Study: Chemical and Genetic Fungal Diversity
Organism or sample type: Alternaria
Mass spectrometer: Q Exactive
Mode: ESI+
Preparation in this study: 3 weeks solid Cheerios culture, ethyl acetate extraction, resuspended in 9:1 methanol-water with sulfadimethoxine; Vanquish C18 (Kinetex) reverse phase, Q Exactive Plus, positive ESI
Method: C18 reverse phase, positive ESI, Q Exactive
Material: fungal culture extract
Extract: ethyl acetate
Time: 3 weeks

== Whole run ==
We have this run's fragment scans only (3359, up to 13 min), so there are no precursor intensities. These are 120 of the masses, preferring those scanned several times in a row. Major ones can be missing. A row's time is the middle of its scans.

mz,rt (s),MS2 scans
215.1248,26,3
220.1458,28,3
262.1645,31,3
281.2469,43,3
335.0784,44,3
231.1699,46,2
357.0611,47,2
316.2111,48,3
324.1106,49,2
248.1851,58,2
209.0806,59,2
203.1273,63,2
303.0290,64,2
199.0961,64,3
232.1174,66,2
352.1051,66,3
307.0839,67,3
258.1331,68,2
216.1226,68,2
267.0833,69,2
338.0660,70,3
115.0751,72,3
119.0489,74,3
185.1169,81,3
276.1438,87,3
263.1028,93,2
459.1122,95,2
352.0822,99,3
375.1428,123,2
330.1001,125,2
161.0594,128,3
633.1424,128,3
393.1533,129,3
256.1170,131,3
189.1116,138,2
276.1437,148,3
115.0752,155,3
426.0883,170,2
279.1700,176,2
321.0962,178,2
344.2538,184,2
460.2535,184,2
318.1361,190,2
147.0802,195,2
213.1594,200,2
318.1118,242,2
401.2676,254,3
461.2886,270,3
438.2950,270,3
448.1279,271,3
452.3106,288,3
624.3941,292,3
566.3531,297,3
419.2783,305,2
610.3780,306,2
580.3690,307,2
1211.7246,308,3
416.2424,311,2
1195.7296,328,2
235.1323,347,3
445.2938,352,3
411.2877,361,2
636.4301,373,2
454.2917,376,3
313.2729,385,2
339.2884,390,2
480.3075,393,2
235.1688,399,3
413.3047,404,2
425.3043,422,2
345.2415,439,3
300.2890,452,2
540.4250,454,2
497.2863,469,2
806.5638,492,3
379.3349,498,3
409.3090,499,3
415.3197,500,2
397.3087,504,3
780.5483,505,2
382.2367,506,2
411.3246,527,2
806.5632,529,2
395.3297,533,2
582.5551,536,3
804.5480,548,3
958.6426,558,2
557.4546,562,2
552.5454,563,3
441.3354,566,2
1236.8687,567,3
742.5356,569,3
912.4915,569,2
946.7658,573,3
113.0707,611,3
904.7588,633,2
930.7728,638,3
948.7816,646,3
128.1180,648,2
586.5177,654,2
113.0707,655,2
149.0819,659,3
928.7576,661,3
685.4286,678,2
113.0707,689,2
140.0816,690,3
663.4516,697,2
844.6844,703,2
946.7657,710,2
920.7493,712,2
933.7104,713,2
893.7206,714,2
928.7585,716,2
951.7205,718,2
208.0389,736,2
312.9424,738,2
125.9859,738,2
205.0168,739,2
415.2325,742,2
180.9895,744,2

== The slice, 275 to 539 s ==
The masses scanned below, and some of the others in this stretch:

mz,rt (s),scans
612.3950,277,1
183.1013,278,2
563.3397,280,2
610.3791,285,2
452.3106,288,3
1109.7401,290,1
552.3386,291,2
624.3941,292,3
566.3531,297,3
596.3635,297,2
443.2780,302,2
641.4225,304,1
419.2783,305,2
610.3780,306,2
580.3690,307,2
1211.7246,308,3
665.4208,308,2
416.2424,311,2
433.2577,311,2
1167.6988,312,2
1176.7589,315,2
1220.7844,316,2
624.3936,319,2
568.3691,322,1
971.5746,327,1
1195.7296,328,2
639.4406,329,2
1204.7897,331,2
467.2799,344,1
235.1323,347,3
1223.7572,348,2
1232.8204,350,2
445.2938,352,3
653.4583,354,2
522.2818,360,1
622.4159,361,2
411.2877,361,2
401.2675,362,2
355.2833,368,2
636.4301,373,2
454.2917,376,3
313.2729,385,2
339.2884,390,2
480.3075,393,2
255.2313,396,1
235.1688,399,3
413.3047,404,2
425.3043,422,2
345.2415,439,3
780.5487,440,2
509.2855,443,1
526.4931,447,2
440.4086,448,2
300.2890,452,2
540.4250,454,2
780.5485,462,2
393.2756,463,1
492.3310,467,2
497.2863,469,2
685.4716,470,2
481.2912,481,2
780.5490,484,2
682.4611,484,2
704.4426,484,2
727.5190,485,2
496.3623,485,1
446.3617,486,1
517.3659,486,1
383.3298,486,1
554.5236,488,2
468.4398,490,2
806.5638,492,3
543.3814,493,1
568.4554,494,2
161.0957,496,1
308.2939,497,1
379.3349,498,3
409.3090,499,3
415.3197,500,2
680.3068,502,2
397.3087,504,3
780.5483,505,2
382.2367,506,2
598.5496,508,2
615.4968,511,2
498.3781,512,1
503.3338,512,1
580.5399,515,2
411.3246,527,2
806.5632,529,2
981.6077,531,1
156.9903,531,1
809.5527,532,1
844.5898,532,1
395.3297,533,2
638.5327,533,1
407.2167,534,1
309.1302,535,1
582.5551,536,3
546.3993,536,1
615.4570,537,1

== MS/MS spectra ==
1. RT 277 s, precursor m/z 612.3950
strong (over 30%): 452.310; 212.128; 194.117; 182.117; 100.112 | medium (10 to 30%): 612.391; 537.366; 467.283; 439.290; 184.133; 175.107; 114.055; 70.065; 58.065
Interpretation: Best ion formula, uncertain: C30H54N5O8+. Another ion of the same compound would help confirm this. Confidence 0.72.
Assigned peaks:
  m/z 58.065 C3H8N+
  m/z 70.065 C4H8N+
  m/z 100.112 C6H14N+
  m/z 114.055 C5H8NO2+
  m/z 175.107 C7H15N2O3+
  m/z 182.117 C10H16NO2+
  m/z 184.133 C10H18NO2+
  m/z 194.117 C11H16NO2+
  m/z 212.128 C11H18NO3+
  m/z 439.290 C22H39N4O5+
  m/z 452.310 C24H42N3O5+
  m/z 612.391 precursor

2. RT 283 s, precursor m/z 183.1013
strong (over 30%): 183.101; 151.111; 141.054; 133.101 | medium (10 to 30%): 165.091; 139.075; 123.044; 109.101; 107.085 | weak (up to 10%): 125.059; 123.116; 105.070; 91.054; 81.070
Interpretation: Likely formula C10H14O3 ([M+H]+, ion C10H15O3+). Confidence 0.82.
Assigned peaks:
  m/z 81.070 C6H9+
  m/z 91.054 C7H7+ (C3H8O3 lost)
  m/z 105.070 C8H9+ (C2H6O3 lost)
  m/z 107.085 C8H11+ (C2H4O3 lost)
  m/z 109.101 C8H13+ (C2H2O3 lost)
  m/z 123.044 C7H7O2+ (C3H8O lost)
  m/z 125.059 C7H9O2+ (C3H6O lost)
  m/z 139.075 C8H11O2+ (C2H4O lost)
  m/z 141.054 C7H9O3+ (C3H6 lost)
  m/z 165.091 C10H13O2+ (H2O lost)
  m/z 183.101 precursor

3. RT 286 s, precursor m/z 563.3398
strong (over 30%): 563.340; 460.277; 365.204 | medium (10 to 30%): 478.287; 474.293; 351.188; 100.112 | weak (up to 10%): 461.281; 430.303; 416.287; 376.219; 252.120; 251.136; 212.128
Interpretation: Likely formula C27H48N4O7 ([M+Na]+, ion C27H48N4NaO7+). Confidence 0.93.
Assigned peaks:
  m/z 100.112 C6H14N+
  m/z 212.128 C11H18NO3+
  m/z 251.136 C11H20N2NaO3+
  m/z 252.120 C11H19NNaO4+
  m/z 376.219 C18H31N3NaO4+
  m/z 416.287 C22H39N3NaO3+
  m/z 430.303 C23H41N3NaO3+
  m/z 460.277 C23H39N3NaO5+
  m/z 474.293 C24H41N3NaO5+ (C3H7NO2 lost)
  m/z 478.287 C23H41N3NaO6+ (C4H7NO lost)
  m/z 563.340 precursor

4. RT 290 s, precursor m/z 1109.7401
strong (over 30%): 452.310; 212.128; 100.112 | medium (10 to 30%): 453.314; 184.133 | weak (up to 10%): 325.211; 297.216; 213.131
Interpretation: Ion formula C56H101N8O14+; adduct and structure open. Another ion of the same compound would help confirm this. Confidence 0.92.
Assigned peaks:
  m/z 100.112 C6H14N+
  m/z 184.133 C10H18NO2+
  m/z 212.128 C11H18NO3+
  m/z 325.211 C17H29N2O4+
  m/z 452.310 C24H42N3O5+

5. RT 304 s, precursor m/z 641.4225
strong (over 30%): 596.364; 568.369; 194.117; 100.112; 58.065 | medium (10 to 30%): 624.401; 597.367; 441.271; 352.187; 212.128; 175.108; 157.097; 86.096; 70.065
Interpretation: Likely formula C31H53N5O8 ([M+NH4]+, ion C31H57N6O8+). Confidence 0.99. Class: Peptidomimetics.
Assigned peaks:
  m/z 58.065 C3H8N+
  m/z 70.065 C4H8N+
  m/z 86.096 C5H12N+
  m/z 100.112 C6H14N+
  m/z 157.097 C7H13N2O2+
  m/z 175.108 C7H15N2O3+
  m/z 194.117 C11H16NO2+
  m/z 212.128 C11H18NO3+
  m/z 441.271 C21H37N4O6+
  m/z 568.369 C28H50N5O7+ (C3H7NO lost)
  m/z 596.364 C29H50N5O8+ (C2H7N lost)

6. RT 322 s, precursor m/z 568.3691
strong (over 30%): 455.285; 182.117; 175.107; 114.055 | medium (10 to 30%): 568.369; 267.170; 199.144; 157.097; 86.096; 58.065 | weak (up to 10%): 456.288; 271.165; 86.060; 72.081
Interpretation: Likely formula C28H49N5O7 ([M+H]+, ion C28H50N5O7+). Confidence 0.99.
Assigned peaks:
  m/z 58.065 C3H8N+
  m/z 72.081 C4H10N+
  m/z 86.060 C4H8NO+
  m/z 86.096 C5H12N+
  m/z 114.055 C5H8NO2+
  m/z 157.097 C7H13N2O2+
  m/z 175.107 C7H15N2O3+
  m/z 182.117 C10H16NO2+
  m/z 199.144 C10H19N2O2+
  m/z 267.170 C14H23N2O3+
  m/z 271.165 C13H23N2O4+
  m/z 455.285 C22H39N4O6+
  m/z 568.369 precursor

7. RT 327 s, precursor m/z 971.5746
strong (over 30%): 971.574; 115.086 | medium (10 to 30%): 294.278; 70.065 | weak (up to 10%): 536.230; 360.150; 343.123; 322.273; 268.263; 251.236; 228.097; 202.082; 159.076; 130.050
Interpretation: Likely formula C44H78N10O14 ([M+H]+, ion C44H79N10O14+). Confidence 0.90. Class: Peptidomimetics.
Assigned peaks:
  m/z 70.065 C4H8N+
  m/z 115.086 C5H11N2O+
  m/z 130.050 C5H8NO3+
  m/z 159.076 C6H11N2O3+
  m/z 202.082 C7H12N3O4+
  m/z 228.097 C9H14N3O4+
  m/z 251.236 C17H31O+
  m/z 268.263 C17H34NO+
  m/z 294.278 C19H36NO+
  m/z 322.273 C20H36NO2+
  m/z 536.230 C19H34N7O11+
  m/z 971.574 precursor

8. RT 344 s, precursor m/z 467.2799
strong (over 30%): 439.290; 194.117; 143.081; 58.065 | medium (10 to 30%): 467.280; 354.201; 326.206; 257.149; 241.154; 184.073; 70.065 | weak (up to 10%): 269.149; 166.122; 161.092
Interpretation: Low-mass fragments fit 166.122 C10H16NO+, 161.092 C6H13N2O3+, 143.081 C6H11N2O2+, 70.065 C4H8N+, 58.065 C3H8N+. Often a marker: 70.065 (proline immonium); isomers are possible.

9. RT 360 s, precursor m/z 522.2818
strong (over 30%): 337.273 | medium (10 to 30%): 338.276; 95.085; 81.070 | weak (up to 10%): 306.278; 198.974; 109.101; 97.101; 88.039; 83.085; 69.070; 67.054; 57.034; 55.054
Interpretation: Ion formula C24H45NO9P+; adduct and structure open. Confidence 0.99. Class: Glycerophospholipids.
Assigned peaks:
  m/z 67.054 C5H7+
  m/z 69.070 C5H9+
  m/z 81.070 C6H9+
  m/z 83.085 C6H11+
  m/z 88.039 C3H6NO2+
  m/z 95.085 C7H11+
  m/z 97.101 C7H13+
  m/z 109.101 C8H13+
  m/z 337.273 C21H37O3+

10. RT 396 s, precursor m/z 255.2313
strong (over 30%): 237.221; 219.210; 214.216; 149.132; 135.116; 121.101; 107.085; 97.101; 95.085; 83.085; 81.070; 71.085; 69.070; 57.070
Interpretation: Putatively 16-hydroxypalmitic acid (C16H32O3, [M+H-H2O]+): O=C(O)CCCCCCCCCCCCCCCO Shorthand FA 16:0;O. Branching and double-bond position are not determined by this spectrum.
Assigned peaks:
  m/z 57.070 C4H9+
  m/z 69.070 C5H9+
  m/z 71.085 C5H11+
  m/z 81.070 C6H9+
  m/z 83.085 C6H11+
  m/z 95.085 C7H11+
  m/z 97.101 C7H13+
  m/z 107.085 C8H11+
  m/z 121.101 C9H13+
  m/z 135.116 C10H15+
  m/z 219.210 C16H27+ (2 H2O lost)
  m/z 237.221 C16H29O+ (H2O lost)

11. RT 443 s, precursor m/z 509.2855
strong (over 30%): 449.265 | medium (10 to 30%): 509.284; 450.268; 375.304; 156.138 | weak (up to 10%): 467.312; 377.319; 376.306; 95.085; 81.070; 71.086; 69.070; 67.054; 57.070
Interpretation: Likely formula C29H42O6 ([M+Na]+, ion C29H42NaO6+). Confidence 0.96.
Assigned peaks:
  m/z 57.070 C4H9+
  m/z 67.054 C5H7+
  m/z 69.070 C5H9+
  m/z 71.086 C5H11+
  m/z 81.070 C6H9+
  m/z 95.085 C7H11+
  m/z 449.265 C27H38NaO4+ (C2H4O2 lost)
  m/z 509.284 precursor

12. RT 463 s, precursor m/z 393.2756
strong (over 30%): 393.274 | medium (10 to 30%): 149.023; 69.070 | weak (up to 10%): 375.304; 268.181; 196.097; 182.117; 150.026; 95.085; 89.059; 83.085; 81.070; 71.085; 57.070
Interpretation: Ion formula C25H38NaO2+; adduct and structure open. Another ion of the same compound would help confirm this. Confidence 0.93.
Assigned peaks:
  m/z 57.070 C4H9+
  m/z 69.070 C5H9+
  m/z 71.085 C5H11+
  m/z 81.070 C6H9+
  m/z 83.085 C6H11+
  m/z 95.085 C7H11+
  m/z 393.274 precursor

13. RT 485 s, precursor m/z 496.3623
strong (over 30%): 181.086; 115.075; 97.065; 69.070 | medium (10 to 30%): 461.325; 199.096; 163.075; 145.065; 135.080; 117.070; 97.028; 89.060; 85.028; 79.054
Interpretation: Best ion formula, uncertain: C28H50NO6+. Confidence 0.76.
Assigned peaks:
  m/z 69.070 C5H9+
  m/z 79.054 C6H7+
  m/z 85.028 C4H5O2+
  m/z 97.028 C5H5O2+
  m/z 97.065 C6H9O+
  m/z 115.075 C6H11O2+
  m/z 117.070 C9H9+
  m/z 135.080 C9H11O+
  m/z 145.065 C10H9O+
  m/z 163.075 C10H11O2+
  m/z 181.086 C10H13O3+
  m/z 199.096 C10H15O4+
  m/z 461.325 C28H45O5+ (H2O + NH3 lost)

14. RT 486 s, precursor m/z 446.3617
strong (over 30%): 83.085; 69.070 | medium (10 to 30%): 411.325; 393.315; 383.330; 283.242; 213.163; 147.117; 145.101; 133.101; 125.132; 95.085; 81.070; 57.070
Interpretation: Likely formula C28H44O3 ([M+NH4]+, ion C28H48NO3+). Confidence 0.98.
Assigned peaks:
  m/z 57.070 C4H9+
  m/z 69.070 C5H9+
  m/z 81.070 C6H9+
  m/z 83.085 C6H11+
  m/z 95.085 C7H11+
  m/z 125.132 C9H17+
  m/z 133.101 C10H13+
  m/z 145.101 C11H13+
  m/z 147.117 C11H15+
  m/z 213.163 C16H21+
  m/z 283.242 C21H31+
  m/z 383.330 C27H43O+ (CH5NO2 lost)
  m/z 393.315 C28H41O+ (2 H2O + NH3 lost)
  m/z 411.325 C28H43O2+ (H2O + NH3 lost)

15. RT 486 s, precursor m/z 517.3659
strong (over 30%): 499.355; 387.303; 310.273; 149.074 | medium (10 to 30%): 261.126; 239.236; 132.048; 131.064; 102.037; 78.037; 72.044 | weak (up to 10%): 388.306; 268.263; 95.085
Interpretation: Likely formula C27H52N2O5S ([M+H]+, ion C27H53N2O5S+). Confidence 0.98.
Structure candidates for C27H52N2O5S [M+H]+, most likely first:
  CCCCCCCCCCCCCCCC(=O)SCCNC(=O)CCNC(=O)C(O)C(C)(C)CO (in silico), p=14%
  CC(C)CCCCCCCCCCCCC(=O)SCCNC(=O)CCNC(=O)C(O)C(C)(C)CO (in silico), p=3%
  other, p=83%
Assigned peaks:
  m/z 72.044 C3H6NO+
  m/z 78.037 C2H8NS+
  m/z 95.085 C7H11+
  m/z 102.037 C4H8NS+
  m/z 131.064 C5H11N2S+
  m/z 132.048 C5H10NOS+
  m/z 149.074 C5H13N2OS+
  m/z 239.236 C16H31O+
  m/z 268.263 C17H34NO+
  m/z 310.273 C19H36NO2+
  m/z 387.303 C21H43N2O2S+
  m/z 499.355 C27H51N2O4S+ (H2O lost)

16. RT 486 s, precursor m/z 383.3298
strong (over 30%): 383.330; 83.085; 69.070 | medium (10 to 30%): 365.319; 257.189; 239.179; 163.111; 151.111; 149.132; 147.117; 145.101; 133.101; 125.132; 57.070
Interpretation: Ion formula C27H43O+; adduct and structure open. Confidence 1.00.
Assigned peaks:
  m/z 57.070 C4H9+
  m/z 69.070 C5H9+
  m/z 83.085 C6H11+
  m/z 125.132 C9H17+
  m/z 133.101 C10H13+
  m/z 145.101 C11H13+
  m/z 147.117 C11H15+
  m/z 149.132 C11H17+
  m/z 151.111 C10H15O+
  m/z 163.111 C11H15O+
  m/z 239.179 C18H23+
  m/z 257.189 C18H25O+
  m/z 365.319 C27H41+ (H2O lost)
  m/z 383.330 precursor

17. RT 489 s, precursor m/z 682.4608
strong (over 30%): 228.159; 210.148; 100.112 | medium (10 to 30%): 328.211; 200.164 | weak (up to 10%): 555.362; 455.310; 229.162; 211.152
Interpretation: Putatively Enniatin A (C36H63N3O9, [M+H]+): CCC(C)C1C(=O)OC(C(C)C)C(=O)N(C)C(C(C)CC)C(=O)OC(C(C)C)C(=O)N(C)C(C(C)CC)C(=O)OC(C(C)C)C(=O)N1C Isomers are not excluded.
Assigned peaks:
  m/z 100.112 C6H14N+
  m/z 200.164 C11H22NO2+
  m/z 210.148 C12H20NO2+
  m/z 228.159 C12H22NO3+
  m/z 328.211 C17H30NO5+
  m/z 455.310 C24H43N2O6+
  m/z 555.362 C29H51N2O8+

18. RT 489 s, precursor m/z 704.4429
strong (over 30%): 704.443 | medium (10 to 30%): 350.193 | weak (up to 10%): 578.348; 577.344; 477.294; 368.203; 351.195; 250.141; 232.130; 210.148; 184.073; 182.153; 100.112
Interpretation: Level 2: Enniatin A | C36H63N3O9 | [M+Na]+ | CCC(C)C1C(=O)OC(C(C)C)C(=O)N(C)C(C(C)CC)C(=O)OC(C(C)C)C(=O)N(C)C(C(C)CC)C(=O)OC(C(C)C)C(=O)N1C Regioisomers cannot be ruled out by MS2.
Assigned peaks:
  m/z 100.112 C6H14N+
  m/z 182.153 C11H20NO+
  m/z 210.148 C12H20NO2+
  m/z 232.130 C12H19NNaO2+
  m/z 250.141 C12H21NNaO3+
  m/z 350.193 C17H29NNaO5+
  m/z 577.344 C29H50N2NaO8+
  m/z 704.443 precursor

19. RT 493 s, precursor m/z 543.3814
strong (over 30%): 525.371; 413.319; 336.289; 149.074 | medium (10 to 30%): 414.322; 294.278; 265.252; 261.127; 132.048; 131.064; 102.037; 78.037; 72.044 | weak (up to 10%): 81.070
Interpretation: Likely formula C29H54N2O5S ([M+H]+, ion C29H55N2O5S+). Confidence 0.93.
Structure candidates for C29H54N2O5S [M+H]+, most likely first:
  CCCCCCCCC=CCCCCCCCC(=O)SCCNC(=O)CCNC(=O)C(O)C(C)(C)CO (in silico), p=11%
  other, p=89%
Assigned peaks:
  m/z 72.044 C3H6NO+
  m/z 78.037 C2H8NS+
  m/z 81.070 C6H9+
  m/z 102.037 C4H8NS+
  m/z 131.064 C5H11N2S+
  m/z 132.048 C5H10NOS+
  m/z 149.074 C5H13N2OS+
  m/z 265.252 C18H33O+
  m/z 294.278 C19H36NO+
  m/z 336.289 C21H38NO2+
  m/z 413.319 C23H45N2O2S+
  m/z 525.371 C29H53N2O4S+ (H2O lost)

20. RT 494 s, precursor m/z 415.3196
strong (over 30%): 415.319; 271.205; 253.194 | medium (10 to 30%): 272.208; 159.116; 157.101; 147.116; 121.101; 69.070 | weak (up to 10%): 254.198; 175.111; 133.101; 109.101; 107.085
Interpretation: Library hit: diosgenin; C27H42O3; [M+H]+; CC1CCC2(OC1)OC1CC3C4CC=C5CC(O)CCC5(C)C4CCC3(C)C1C2C.
Assigned peaks:
  m/z 107.085 C8H11+
  m/z 109.101 C8H13+
  m/z 121.101 C9H13+
  m/z 133.101 C10H13+
  m/z 147.116 C11H15+
  m/z 157.101 C12H13+
  m/z 159.116 C12H15+
  m/z 175.111 C12H15O+
  m/z 253.194 C19H25+
  m/z 271.205 C19H27O+
  m/z 415.319 precursor

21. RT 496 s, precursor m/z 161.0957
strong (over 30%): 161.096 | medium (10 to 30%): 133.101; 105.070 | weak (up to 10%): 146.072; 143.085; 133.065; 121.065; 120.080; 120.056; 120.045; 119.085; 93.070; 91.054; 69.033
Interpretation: Ion formula C11H13O+; adduct and structure open. Confidence 1.00.
Assigned peaks:
  m/z 69.033 C4H5O+ (C7H8 lost)
  m/z 91.054 C7H7+ (C4H6O lost)
  m/z 93.070 C7H9+ (C4H4O lost)
  m/z 105.070 C8H9+ (C3H4O lost)
  m/z 119.085 C9H11+ (C2H2O lost)
  m/z 121.065 C8H9O+ (C3H4 lost)
  m/z 133.065 C9H9O+ (C2H4 lost)
  m/z 133.101 C10H13+ (CO lost)
  m/z 143.085 C11H11+ (H2O lost)
  m/z 146.072 C10H10O+•
  m/z 161.096 precursor

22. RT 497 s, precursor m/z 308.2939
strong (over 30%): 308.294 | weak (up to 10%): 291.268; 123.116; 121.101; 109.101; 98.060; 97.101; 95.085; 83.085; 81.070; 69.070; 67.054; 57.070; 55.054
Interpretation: Ion formula C20H38NO+; adduct and structure open. May be an in-source fragment. Confidence 0.97.
Assigned peaks:
  m/z 55.054 C4H7+
  m/z 57.070 C4H9+
  m/z 67.054 C5H7+
  m/z 69.070 C5H9+
  m/z 81.070 C6H9+
  m/z 83.085 C6H11+
  m/z 95.085 C7H11+
  m/z 97.101 C7H13+
  m/z 98.060 C5H8NO+
  m/z 109.101 C8H13+
  m/z 121.101 C9H13+
  m/z 123.116 C9H15+
  m/z 291.268 C20H35O+ (NH3 lost)
  m/z 308.294 precursor

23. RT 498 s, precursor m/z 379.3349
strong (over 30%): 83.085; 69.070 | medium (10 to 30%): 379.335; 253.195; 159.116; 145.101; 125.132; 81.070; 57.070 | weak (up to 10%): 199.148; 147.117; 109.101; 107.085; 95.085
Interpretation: Ion formula C28H43+; adduct and structure open. Confidence 1.00.
Structure candidates, most likely first:
  Ergosterol, CC(C)C(C)C=CC(C)C1CCC2C3=CC=C4CC(O)CCC4(C)C3CCC21C as [M+H-H2O]+, p=26%
  CC(C)C(C)C=CC(C)C1CCC2C3C(O)C=C4CC(O)CCC4(C)C3CCC12C as [M+H-2H2O]+, p=8%
  CC1=C(C=CC2=CCCC3(C)C2CCC3C(C)C=CC(C)C(C)C)CC(O)CC1 as [M+H-H2O]+, p=4%
  ergosta-7,22-diene-3beta,6beta-diol, CC(C)C(C)C=CC(C)C1CCC2C3=CC(O)C4CC(O)CCC4(C)C3CCC21C as [M+H-2H2O]+, p=3%
  other, p=59%
Assigned peaks:
  m/z 57.070 C4H9+
  m/z 69.070 C5H9+
  m/z 81.070 C6H9+
  m/z 83.085 C6H11+
  m/z 95.085 C7H11+
  m/z 107.085 C8H11+
  m/z 109.101 C8H13+
  m/z 125.132 C9H17+
  m/z 145.101 C11H13+
  m/z 147.117 C11H15+
  m/z 159.116 C12H15+
  m/z 199.148 C15H19+
  m/z 253.195 C19H25+
  m/z 379.335 precursor

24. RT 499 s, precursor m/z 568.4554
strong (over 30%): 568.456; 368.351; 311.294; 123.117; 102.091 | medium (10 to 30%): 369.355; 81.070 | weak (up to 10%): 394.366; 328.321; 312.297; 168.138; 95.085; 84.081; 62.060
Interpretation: Likely formula C33H61NO6 ([M+H]+, ion C33H62NO6+). Confidence 0.97.
Structure candidates for C33H61NO6 [M+H]+, most likely first:
  CCCCCCCCCCCCCCCCCC(=O)OCCN1C(C)(C)CC(OC(=O)CCC(=O)O)CC1(C)C (in silico), p=22%
  other, p=78%
Assigned peaks:
  m/z 62.060 C2H8NO+
  m/z 81.070 C6H9+
  m/z 84.081 C5H10N+
  m/z 102.091 C5H12NO+
  m/z 123.117 C9H15+
  m/z 311.294 C20H39O2+
  m/z 368.351 C23H46NO2+
  m/z 394.366 C25H48NO2+
  m/z 568.456 precursor

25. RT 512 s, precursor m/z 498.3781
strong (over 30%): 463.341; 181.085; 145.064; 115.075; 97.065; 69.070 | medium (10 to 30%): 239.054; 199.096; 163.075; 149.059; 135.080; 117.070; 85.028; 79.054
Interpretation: Likely formula C28H48O6 ([M+NH4]+, ion C28H52NO6+). Confidence 0.99.
Assigned peaks:
  m/z 69.070 C5H9+
  m/z 79.054 C6H7+
  m/z 85.028 C4H5O2+
  m/z 97.065 C6H9O+
  m/z 115.075 C6H11O2+
  m/z 117.070 C9H9+
  m/z 135.080 C9H11O+
  m/z 145.064 C10H9O+
  m/z 149.059 C9H9O2+
  m/z 163.075 C10H11O2+
  m/z 181.085 C10H13O3+
  m/z 199.096 C10H15O4+
  m/z 463.341 C28H47O5+ (H2O + NH3 lost)

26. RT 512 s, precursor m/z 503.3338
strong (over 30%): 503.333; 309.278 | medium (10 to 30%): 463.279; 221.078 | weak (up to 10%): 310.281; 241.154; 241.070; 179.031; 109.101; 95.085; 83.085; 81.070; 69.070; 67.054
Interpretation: Appears at about the same time as scan 25, and the two masses fit one molecule, C28H48O6, as [M+NH4]+ there and [M+Na]+ here. The ion is then C28H48NaO6+.
Assigned peaks:
  m/z 67.054 C5H7+
  m/z 69.070 C5H9+
  m/z 81.070 C6H9+
  m/z 83.085 C6H11+
  m/z 95.085 C7H11+
  m/z 109.101 C8H13+
  m/z 179.031 C7H8NaO4+
  m/z 221.078 C10H14NaO4+
  m/z 241.070 C11H13O6+
  m/z 309.278 C20H37O2+
  m/z 503.333 precursor

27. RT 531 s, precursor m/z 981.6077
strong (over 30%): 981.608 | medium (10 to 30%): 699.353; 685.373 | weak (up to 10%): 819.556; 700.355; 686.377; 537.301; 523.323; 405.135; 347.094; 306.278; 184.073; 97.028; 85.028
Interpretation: Precursor loses C6H10O5 to 819.556. Low-mass fragments fit 97.028 C5H5O2+, 85.028 C4H5O2+.

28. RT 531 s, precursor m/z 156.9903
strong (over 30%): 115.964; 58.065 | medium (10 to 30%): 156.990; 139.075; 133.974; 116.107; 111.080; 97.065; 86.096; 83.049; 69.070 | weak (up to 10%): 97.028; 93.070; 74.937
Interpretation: Unassigned.

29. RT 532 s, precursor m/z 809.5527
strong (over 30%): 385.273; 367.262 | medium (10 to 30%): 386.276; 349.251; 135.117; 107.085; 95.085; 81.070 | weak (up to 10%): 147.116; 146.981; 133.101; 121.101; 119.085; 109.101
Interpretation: Low-mass fragments fit 147.116 C11H15+, 135.117 C10H15+, 133.101 C10H13+, 121.101 C9H13+, 119.085 C9H11+, 109.101 C8H13+, 107.085 C8H11+, 95.085 C7H11+, 81.070 C6H9+.

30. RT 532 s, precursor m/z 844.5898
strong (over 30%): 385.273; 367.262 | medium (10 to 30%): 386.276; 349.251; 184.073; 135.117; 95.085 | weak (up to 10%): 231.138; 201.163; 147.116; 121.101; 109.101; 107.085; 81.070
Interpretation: Best ion formula, uncertain: C46H89KNNaO6P+. Another ion of the same compound would help confirm this. Confidence 0.64.
Assigned peaks:
  m/z 81.070 C6H9+
  m/z 95.085 C7H11+
  m/z 107.085 C8H11+
  m/z 109.101 C8H13+
  m/z 121.101 C9H13+
  m/z 135.117 C10H15+
  m/z 147.116 C11H15+
  m/z 201.163 C15H21+
  m/z 231.138 C15H19O2+
  m/z 349.251 C25H33O+
  m/z 367.262 C25H35O2+
  m/z 385.273 C25H37O3+

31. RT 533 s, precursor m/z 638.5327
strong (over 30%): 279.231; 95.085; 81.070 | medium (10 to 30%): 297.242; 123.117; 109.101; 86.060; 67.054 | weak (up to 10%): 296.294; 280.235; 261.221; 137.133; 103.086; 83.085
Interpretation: Best ion formula, uncertain: C38H72NO6+. A better scan would help confirm this. Confidence 0.63.
Structure candidates, most likely first:
  CCCCCCCCCCCCCCCCCC(=O)OCC1(CC)COC2(CC(C)(CC)N(OC(C)=O)C(C)(CC)C2C)OC1 as [M+H]+, p=20%
  CCCCCCCCCCCCC(O)C1CCC(C2CC(CCCCCCCCCCCCC3=CC(C)OC3=O)OCO2)O1 as [M+NH4]+, p=3%
  other, p=77%
Assigned peaks:
  m/z 67.054 C5H7+
  m/z 81.070 C6H9+
  m/z 83.085 C6H11+
  m/z 86.060 C4H8NO+
  m/z 95.085 C7H11+
  m/z 109.101 C8H13+
  m/z 123.117 C9H15+
  m/z 137.133 C10H17+
  m/z 261.221 C18H29O+
  m/z 279.231 C18H31O2+
  m/z 296.294 C19H38NO+
  m/z 297.242 C18H33O3+

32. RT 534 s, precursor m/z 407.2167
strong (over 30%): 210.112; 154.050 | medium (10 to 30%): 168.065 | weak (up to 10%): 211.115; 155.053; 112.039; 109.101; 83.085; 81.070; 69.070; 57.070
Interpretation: Low-mass fragments fit 168.065 C8H10NO3+, 154.050 C7H8NO3+, 112.039 C5H6NO2+, 69.070 C5H9+. Candidate ion formulas, none certain: C21H31N2O6+ 0.46.

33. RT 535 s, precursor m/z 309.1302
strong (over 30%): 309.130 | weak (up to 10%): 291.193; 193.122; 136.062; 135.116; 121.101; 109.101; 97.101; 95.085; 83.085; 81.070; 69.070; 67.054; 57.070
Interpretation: Likely formula C14H22O6 ([M+Na]+, ion C14H22NaO6+). Confidence 0.74.
Assigned peaks:
  m/z 57.070 C4H9+
  m/z 67.054 C5H7+
  m/z 69.070 C5H9+
  m/z 81.070 C6H9+
  m/z 83.085 C6H11+
  m/z 95.085 C7H11+
  m/z 97.101 C7H13+
  m/z 109.101 C8H13+
  m/z 121.101 C9H13+
  m/z 135.116 C10H15+
  m/z 193.122 C12H17O2+
  m/z 309.130 precursor

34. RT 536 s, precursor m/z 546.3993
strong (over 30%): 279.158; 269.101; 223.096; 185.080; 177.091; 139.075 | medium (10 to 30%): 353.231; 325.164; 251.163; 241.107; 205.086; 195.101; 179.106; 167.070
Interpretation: Best ion formula, uncertain: C29H56NO8+. Confidence 0.56.
Assigned peaks:
  m/z 139.075 C8H11O2+
  m/z 167.070 C9H11O3+
  m/z 177.091 C11H13O2+
  m/z 179.106 C11H15O2+
  m/z 185.080 C9H13O4+
  m/z 195.101 C11H15O3+
  m/z 205.086 C12H13O3+
  m/z 223.096 C12H15O4+
  m/z 241.107 C12H17O5+
  m/z 251.163 C15H23O3+
  m/z 269.101 C13H17O6+
  m/z 279.158 C16H23O4+

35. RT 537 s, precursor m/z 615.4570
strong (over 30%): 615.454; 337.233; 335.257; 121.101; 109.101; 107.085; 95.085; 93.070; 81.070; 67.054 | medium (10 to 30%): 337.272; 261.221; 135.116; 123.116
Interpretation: Candidate ion formulas, none certain: C33H63N2O8+ 0.61. Under C33H63N2O8+: peaks explained: 337.272 C21H37O3+, 337.233 C15H33N2O6+, 335.257 C21H35O3+, 261.221 C18H29O+, 135.116 C10H15+, 123.116 C9H15+, 121.101 C9H13+, 109.101 C8H13+, 107.085 C8H11+, 95.085 C7H11+, 93.070 C7H9+, 81.070 C6H9+, 67.054 C5H7+.

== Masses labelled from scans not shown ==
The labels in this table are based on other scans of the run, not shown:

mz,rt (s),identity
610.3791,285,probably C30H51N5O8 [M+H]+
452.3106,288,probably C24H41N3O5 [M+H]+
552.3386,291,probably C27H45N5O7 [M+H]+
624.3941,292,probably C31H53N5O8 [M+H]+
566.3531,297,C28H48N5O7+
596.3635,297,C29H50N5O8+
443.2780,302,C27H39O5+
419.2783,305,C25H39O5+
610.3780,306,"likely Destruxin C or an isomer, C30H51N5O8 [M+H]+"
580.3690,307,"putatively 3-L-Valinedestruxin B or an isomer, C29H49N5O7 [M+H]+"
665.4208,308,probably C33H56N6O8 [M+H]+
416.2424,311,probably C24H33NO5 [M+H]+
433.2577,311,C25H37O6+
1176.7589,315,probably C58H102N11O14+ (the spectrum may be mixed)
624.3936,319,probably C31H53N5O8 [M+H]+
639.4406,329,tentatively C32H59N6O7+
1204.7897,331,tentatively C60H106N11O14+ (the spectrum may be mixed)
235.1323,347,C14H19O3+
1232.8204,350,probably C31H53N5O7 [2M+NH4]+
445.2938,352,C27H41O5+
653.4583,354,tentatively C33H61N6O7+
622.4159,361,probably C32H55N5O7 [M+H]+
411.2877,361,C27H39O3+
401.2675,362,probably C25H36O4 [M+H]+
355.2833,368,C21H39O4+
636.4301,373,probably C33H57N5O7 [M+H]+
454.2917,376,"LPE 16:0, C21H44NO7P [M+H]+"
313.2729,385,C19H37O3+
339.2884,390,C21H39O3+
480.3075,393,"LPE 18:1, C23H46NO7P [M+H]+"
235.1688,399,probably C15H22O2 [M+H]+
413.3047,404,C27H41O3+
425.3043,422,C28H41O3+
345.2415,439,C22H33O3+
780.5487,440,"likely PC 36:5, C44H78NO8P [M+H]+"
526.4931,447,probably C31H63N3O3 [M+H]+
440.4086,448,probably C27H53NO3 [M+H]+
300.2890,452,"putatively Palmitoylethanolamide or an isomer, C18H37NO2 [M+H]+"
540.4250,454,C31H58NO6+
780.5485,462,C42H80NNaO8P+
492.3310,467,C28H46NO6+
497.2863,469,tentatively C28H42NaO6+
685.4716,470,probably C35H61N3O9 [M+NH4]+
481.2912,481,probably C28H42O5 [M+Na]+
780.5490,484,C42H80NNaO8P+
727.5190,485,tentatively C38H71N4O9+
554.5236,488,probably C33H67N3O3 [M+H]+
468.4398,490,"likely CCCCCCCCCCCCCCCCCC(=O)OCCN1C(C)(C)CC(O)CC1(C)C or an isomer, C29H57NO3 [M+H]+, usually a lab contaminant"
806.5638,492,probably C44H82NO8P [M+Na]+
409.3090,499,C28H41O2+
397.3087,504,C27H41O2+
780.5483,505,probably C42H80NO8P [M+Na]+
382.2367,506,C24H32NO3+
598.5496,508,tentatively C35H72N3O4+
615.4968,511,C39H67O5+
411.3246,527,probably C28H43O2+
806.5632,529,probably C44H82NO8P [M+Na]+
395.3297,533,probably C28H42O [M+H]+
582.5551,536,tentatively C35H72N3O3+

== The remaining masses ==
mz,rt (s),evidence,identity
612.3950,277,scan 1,tentatively C30H54N5O8+
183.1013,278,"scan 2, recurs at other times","probably C10H14O3 [M+H]+ (perhaps background, or a peak's tail)"
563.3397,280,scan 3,probably C27H48N4O7 [M+Na]+
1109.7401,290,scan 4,probably C56H101N8O14+
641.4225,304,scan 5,probably C31H53N5O8 [M+NH4]+
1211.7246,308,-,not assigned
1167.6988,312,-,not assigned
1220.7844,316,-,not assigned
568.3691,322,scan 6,probably C28H49N5O7 [M+H]+
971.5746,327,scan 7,probably C44H78N10O14 [M+H]+
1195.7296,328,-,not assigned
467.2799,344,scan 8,not assigned
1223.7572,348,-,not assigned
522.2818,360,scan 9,C24H45NO9P+
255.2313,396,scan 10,"putatively 16-hydroxypalmitic acid or an isomer, C16H32O3 [M+H-H2O]+"
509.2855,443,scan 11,probably C29H42O6 [M+Na]+
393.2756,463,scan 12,probably C25H38NaO2+
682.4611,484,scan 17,"putatively Enniatin A or an isomer, C36H63N3O9 [M+H]+"
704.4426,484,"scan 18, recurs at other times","putatively Enniatin A or an isomer, C36H63N3O9 [M+Na]+ (perhaps background, or a peak's tail)"
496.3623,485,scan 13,tentatively C28H50NO6+
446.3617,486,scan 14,probably C28H44O3 [M+NH4]+
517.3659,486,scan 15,probably C27H52N2O5S [M+H]+
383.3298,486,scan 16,C27H43O+
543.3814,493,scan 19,probably C29H54N2O5S [M+H]+
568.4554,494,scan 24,probably C33H61NO6 [M+H]+
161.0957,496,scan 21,C11H13O+
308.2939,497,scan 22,C20H38NO+
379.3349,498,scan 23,C28H43+
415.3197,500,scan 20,"putatively diosgenin, C27H42O3 [M+H]+"
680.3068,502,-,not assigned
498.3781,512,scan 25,probably C28H48O6 [M+NH4]+
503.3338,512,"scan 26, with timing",probably [M+Na]+ of the molecule that gives 498.3781 (C28H48O6)
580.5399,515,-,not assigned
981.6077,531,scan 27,not assigned
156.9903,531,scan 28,not assigned
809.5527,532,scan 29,not assigned
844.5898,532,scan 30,tentatively C46H89KNNaO6P+
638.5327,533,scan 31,tentatively C38H72NO6+
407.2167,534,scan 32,not assigned
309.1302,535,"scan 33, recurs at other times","probably C14H22O6 [M+Na]+ (perhaps background, or a peak's tail)"
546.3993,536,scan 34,tentatively C29H56NO8+
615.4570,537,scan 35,not assigned

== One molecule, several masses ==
- At 512 s, 2 masses probably come from one molecule, C28H48O6: 498.3781 [M+NH4]+ and 503.3338 [M+Na]+.